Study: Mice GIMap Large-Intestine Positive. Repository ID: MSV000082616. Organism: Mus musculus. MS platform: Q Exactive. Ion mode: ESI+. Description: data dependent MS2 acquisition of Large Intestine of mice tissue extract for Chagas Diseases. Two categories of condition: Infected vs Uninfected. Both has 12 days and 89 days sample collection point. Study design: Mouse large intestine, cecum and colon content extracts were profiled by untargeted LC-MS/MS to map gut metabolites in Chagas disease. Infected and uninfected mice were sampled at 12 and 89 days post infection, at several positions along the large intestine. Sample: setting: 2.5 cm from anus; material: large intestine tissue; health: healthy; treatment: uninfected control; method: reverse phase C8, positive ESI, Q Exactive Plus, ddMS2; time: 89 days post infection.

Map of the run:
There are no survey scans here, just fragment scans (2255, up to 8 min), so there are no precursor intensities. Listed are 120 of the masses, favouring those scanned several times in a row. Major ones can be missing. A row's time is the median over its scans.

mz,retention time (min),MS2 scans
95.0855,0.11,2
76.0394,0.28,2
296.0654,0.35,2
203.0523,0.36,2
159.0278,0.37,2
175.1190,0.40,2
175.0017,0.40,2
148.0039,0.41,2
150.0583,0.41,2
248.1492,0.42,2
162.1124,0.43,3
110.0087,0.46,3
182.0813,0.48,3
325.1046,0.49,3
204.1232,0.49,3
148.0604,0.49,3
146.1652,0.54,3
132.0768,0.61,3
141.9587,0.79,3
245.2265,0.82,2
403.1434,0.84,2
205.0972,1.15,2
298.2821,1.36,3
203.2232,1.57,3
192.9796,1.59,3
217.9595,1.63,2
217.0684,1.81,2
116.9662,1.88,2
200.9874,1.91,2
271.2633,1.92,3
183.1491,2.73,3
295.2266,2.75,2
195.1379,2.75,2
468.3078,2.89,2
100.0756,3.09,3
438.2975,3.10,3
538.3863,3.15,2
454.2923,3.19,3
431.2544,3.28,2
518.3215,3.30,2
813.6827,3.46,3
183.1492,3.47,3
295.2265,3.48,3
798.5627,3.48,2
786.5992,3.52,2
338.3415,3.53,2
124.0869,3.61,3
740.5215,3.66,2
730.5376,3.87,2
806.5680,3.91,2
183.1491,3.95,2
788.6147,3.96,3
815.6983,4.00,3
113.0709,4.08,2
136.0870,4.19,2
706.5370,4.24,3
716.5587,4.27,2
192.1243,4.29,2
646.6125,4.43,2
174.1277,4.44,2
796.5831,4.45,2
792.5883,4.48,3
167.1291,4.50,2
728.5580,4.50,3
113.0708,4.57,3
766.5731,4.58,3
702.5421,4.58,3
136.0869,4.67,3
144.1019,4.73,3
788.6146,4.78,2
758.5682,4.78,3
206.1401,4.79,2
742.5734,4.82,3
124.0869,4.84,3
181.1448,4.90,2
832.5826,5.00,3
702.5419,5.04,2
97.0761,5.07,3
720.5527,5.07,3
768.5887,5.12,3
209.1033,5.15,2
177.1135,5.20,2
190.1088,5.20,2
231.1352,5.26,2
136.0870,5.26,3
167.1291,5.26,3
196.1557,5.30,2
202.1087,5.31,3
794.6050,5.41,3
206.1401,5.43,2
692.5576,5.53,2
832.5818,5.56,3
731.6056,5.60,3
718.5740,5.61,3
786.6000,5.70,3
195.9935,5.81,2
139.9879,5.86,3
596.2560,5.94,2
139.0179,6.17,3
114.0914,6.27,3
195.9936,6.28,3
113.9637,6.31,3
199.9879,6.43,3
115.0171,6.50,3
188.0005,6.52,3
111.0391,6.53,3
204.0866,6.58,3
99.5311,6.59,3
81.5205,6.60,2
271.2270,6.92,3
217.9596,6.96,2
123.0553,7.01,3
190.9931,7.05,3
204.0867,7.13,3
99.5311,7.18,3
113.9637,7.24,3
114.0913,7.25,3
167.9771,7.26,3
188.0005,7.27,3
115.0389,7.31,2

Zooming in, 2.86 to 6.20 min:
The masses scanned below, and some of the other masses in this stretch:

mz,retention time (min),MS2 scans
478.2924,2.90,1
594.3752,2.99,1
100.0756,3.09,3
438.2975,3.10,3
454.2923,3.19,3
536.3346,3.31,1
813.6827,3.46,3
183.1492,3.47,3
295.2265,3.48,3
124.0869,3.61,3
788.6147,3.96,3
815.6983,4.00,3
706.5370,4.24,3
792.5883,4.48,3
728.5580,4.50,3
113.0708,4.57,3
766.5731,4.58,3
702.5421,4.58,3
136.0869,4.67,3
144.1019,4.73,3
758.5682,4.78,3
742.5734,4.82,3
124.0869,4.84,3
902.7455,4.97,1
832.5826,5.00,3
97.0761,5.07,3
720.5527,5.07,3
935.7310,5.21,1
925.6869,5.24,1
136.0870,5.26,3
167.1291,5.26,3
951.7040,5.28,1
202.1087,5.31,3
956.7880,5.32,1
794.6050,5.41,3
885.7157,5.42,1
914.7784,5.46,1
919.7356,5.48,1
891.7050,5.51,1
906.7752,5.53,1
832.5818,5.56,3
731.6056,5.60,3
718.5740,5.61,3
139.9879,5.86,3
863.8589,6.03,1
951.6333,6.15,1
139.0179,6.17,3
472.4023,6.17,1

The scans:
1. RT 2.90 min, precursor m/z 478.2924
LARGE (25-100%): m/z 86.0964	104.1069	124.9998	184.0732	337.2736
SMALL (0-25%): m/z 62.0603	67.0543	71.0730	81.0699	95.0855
Tentative composition C23H45NO7P+. Confidence 0.77.
Assigned peaks: 62.0603: C2H8NO+ | 67.0543: C5H7+ | 81.0699: C6H9+ | 86.0964: C5H12N+ | 95.0855: C7H11+ | 104.1069: C5H14NO+ | 124.9998: C2H6O4P+ | 184.0732: C5H15NO4P+ | 337.2736: C21H37O3+ (loss of C2H8NO4P)

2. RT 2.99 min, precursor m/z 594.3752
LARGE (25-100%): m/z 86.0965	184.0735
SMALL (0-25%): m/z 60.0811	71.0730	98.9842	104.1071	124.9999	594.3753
Probably PC 21:1;O, C29H57NO9P, as [M]+. Confidence 0.85.
Assigned peaks: 60.0811: C3H10N+ | 86.0965: C5H12N+ | 104.1071: C5H14NO+ | 124.9999: C2H6O4P+ | 184.0735: C5H15NO4P+ | 594.3753: precursor

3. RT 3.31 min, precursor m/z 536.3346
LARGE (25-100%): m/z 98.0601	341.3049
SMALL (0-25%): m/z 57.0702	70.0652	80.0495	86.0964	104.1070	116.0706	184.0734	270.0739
Formula candidates: C26H51NO8P+ 0.71; C31H47NNaO5+ 0.22. If right, neutral C26H50NO8P, [M+H]+. Assuming C26H51NO8P+: fragments: 341.3049 C21H41O3+, 270.0739 C8H17NO7P+, 184.0734 C5H15NO4P+, 116.0706 C5H10NO2+, 104.1070 C5H14NO+, 98.0601 C5H8NO+, 86.0964 C5H12N+, 80.0495 C5H6N+, 70.0652 C4H8N+, 57.0702 C4H9+. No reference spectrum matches.

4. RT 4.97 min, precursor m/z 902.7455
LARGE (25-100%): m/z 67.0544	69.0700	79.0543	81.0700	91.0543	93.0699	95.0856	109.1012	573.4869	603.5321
Fragments with one fitting formula: 109.1012 C8H13+, 95.0856 C7H11+, 93.0699 C7H9+, 91.0543 C7H7+, 81.0700 C6H9+, 79.0543 C6H7+, 69.0700 C5H9+, 67.0544 C5H7+. Often a marker: 91.0543 (benzyl or tropylium); isomers are possible. No formula scored well. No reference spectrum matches.

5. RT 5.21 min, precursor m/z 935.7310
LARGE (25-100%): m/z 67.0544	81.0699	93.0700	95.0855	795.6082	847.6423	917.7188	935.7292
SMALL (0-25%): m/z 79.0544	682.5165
Tentative composition C57H100NaO8+.
Assigned peaks: 67.0544: C5H7+ | 79.0544: C6H7+ | 81.0699: C6H9+ | 93.0700: C7H9+ | 95.0855: C7H11+ | 795.6082: C48H84NaO7+ (loss of C9H16O) | 847.6423: C52H88NaO7+ (loss of C5H12O) | 917.7188: C57H98NaO7+ (loss of H2O) | 935.7292: precursor

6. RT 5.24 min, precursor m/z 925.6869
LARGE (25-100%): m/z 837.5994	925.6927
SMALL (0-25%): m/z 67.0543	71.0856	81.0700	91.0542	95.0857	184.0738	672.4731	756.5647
Tentative composition C55H98KO8+.
Assigned peaks: 67.0543: C5H7+ | 81.0700: C6H9+ | 95.0857: C7H11+ | 672.4731: C39H69KO6+• | 837.5994: C50H86KO7+ (loss of C5H12O) | 925.6927: precursor

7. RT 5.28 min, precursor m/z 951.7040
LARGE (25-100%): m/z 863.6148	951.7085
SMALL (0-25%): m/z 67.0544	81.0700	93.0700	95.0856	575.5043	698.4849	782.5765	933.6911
Tentative composition C57H100KO8+.
Assigned peaks: 67.0544: C5H7+ | 81.0700: C6H9+ | 93.0700: C7H9+ | 95.0856: C7H11+ | 575.5043: C37H67O4+ | 863.6148: C52H88KO7+ (loss of C5H12O) | 933.6911: C57H98KO7+ (loss of H2O) | 951.7085: precursor

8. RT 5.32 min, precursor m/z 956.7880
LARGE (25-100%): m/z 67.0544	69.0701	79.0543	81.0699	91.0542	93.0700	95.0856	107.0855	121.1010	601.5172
Fragments with one fitting formula: 121.1010 C9H13+, 107.0855 C8H11+, 95.0856 C7H11+, 93.0700 C7H9+, 91.0542 C7H7+, 81.0699 C6H9+, 79.0543 C6H7+, 69.0701 C5H9+, 67.0544 C5H7+. Often a marker: 91.0542 (benzyl or tropylium); isomers are possible. No formula scored well. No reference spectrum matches.

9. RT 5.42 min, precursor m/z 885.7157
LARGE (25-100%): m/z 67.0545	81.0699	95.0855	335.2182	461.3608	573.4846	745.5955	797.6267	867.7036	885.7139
Tentative composition C55H97O8+.
Assigned peaks: 67.0545: C5H7+ | 81.0699: C6H9+ | 95.0855: C7H11+ | 461.3608: C29H49O4+ | 745.5955: C46H81O7+ (loss of C9H16O) | 797.6267: C50H85O7+ (loss of C5H12O) | 885.7139: precursor

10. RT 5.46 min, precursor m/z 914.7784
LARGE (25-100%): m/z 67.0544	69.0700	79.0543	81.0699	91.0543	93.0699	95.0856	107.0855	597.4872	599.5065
Tentative composition C57H104NO7+. Confidence 0.58.
Assigned peaks: 67.0544: C5H7+ | 69.0700: C5H9+ | 79.0543: C6H7+ | 81.0699: C6H9+ | 91.0543: C7H7+ | 93.0699: C7H9+ | 95.0856: C7H11+ | 107.0855: C8H11+ | 597.4872: C39H65O4+

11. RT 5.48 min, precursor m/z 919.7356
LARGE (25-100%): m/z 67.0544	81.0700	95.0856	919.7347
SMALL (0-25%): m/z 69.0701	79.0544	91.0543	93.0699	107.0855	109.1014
Tentative composition C57H100NaO7+.
Assigned peaks: 67.0544: C5H7+ | 69.0701: C5H9+ | 79.0544: C6H7+ | 81.0700: C6H9+ | 91.0543: C7H7+ | 93.0699: C7H9+ | 95.0856: C7H11+ | 107.0855: C8H11+ | 109.1014: C8H13+ | 919.7347: precursor

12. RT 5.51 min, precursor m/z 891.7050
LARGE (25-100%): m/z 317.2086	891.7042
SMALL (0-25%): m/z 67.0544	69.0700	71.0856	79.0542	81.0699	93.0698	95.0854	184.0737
Tentative composition C55H96NaO7+.
Assigned peaks: 67.0544: C5H7+ | 69.0700: C5H9+ | 71.0856: C5H11+ | 79.0542: C6H7+ | 81.0699: C6H9+ | 93.0698: C7H9+ | 95.0854: C7H11+ | 317.2086: C18H30NaO3+ | 891.7042: precursor

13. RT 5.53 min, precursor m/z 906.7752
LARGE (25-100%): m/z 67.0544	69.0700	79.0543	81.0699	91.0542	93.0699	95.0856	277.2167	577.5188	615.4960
Tentative composition C55H104NO8+.
Assigned peaks: 67.0544: C5H7+ | 69.0700: C5H9+ | 79.0543: C6H7+ | 81.0699: C6H9+ | 91.0542: C7H7+ | 93.0699: C7H9+ | 95.0856: C7H11+ | 277.2167: C18H29O2+ | 577.5188: C37H69O4+

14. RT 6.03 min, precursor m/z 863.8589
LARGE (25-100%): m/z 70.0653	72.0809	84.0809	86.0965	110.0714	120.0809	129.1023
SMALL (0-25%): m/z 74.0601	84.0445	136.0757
Fragments with one fitting formula: 136.0757 C8H10NO+, 129.1023 C6H13N2O+, 120.0809 C8H10N+, 110.0714 C5H8N3+, 86.0965 C5H12N+, 84.0809 C5H10N+, 84.0445 C4H6NO+, 74.0601 C3H8NO+, 72.0809 C4H10N+, 70.0653 C4H8N+. Often a marker: 120.0809 (phenylalanine immonium), 110.0714 (histidine immonium), 86.0965 (leucine or isoleucine immonium); isomers are possible. No formula scored well. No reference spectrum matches.

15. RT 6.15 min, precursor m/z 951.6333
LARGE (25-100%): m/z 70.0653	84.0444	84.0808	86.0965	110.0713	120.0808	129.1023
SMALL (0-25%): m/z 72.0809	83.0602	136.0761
Fragments with one fitting formula: 136.0761 C8H10NO+, 129.1023 C6H13N2O+, 120.0808 C8H10N+, 110.0713 C5H8N3+, 86.0965 C5H12N+, 84.0808 C5H10N+, 84.0444 C4H6NO+, 83.0602 C4H7N2+, 72.0809 C4H10N+, 70.0653 C4H8N+. Often a marker: 136.0761 (tyrosine immonium), 120.0808 (phenylalanine immonium), 110.0713 (histidine immonium); isomers are possible. No formula scored well. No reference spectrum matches.

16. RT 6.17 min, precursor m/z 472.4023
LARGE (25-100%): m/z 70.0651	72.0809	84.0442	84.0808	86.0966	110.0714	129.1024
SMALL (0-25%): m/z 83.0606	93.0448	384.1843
Fragments with one fitting formula: 129.1024 C6H13N2O+, 110.0714 C5H8N3+, 93.0448 C5H5N2+, 86.0966 C5H12N+, 84.0808 C5H10N+, 84.0442 C4H6NO+, 83.0606 C4H7N2+, 72.0809 C4H10N+, 70.0651 C4H8N+. Often a marker: 110.0714 (histidine immonium), 86.0966 (leucine or isoleucine immonium), 84.0808 (lysine or pipecolate immonium); isomers are possible. No formula scored well. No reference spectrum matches.

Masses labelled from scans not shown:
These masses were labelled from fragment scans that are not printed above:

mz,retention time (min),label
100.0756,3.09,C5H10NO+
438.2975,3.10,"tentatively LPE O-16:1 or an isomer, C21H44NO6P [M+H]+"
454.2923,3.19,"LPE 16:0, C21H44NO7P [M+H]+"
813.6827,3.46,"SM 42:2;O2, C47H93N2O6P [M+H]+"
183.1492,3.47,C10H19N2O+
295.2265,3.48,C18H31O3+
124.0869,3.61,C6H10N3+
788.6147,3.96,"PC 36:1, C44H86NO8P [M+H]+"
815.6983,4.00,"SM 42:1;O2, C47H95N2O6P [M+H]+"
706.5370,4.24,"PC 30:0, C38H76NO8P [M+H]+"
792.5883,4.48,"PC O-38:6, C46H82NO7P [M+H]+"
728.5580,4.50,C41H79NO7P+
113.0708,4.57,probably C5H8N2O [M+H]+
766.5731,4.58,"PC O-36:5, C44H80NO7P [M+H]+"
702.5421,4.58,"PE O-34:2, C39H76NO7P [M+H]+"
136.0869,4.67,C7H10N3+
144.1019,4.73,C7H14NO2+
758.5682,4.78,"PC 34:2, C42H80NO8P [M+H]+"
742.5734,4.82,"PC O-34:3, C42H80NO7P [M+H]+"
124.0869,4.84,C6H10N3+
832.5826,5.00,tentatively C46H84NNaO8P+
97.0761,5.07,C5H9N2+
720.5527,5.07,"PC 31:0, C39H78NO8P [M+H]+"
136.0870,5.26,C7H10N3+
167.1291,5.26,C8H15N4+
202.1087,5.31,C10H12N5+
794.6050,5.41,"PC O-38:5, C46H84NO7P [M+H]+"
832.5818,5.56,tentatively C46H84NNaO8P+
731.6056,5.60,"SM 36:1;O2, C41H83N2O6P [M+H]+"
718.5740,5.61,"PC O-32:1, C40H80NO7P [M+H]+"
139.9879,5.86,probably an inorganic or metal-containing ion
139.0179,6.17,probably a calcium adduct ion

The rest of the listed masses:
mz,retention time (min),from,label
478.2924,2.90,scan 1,tentatively C23H45NO7P+
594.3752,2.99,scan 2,"likely PC 21:1;O, C29H57NO9P [M]+"
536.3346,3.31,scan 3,not assigned
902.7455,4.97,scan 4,not assigned
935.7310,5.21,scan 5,tentatively C57H100NaO8+
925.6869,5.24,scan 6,tentatively C55H98KO8+
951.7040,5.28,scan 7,tentatively C57H100KO8+
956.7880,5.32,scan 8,not assigned
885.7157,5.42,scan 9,tentatively C55H97O8+
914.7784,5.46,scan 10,tentatively C57H104NO7+
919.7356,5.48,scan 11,tentatively C57H100NaO7+
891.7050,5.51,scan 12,tentatively C55H96NaO7+
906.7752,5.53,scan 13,tentatively C55H104NO8+
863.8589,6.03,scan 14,not assigned
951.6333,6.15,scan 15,not assigned
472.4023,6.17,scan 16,not assigned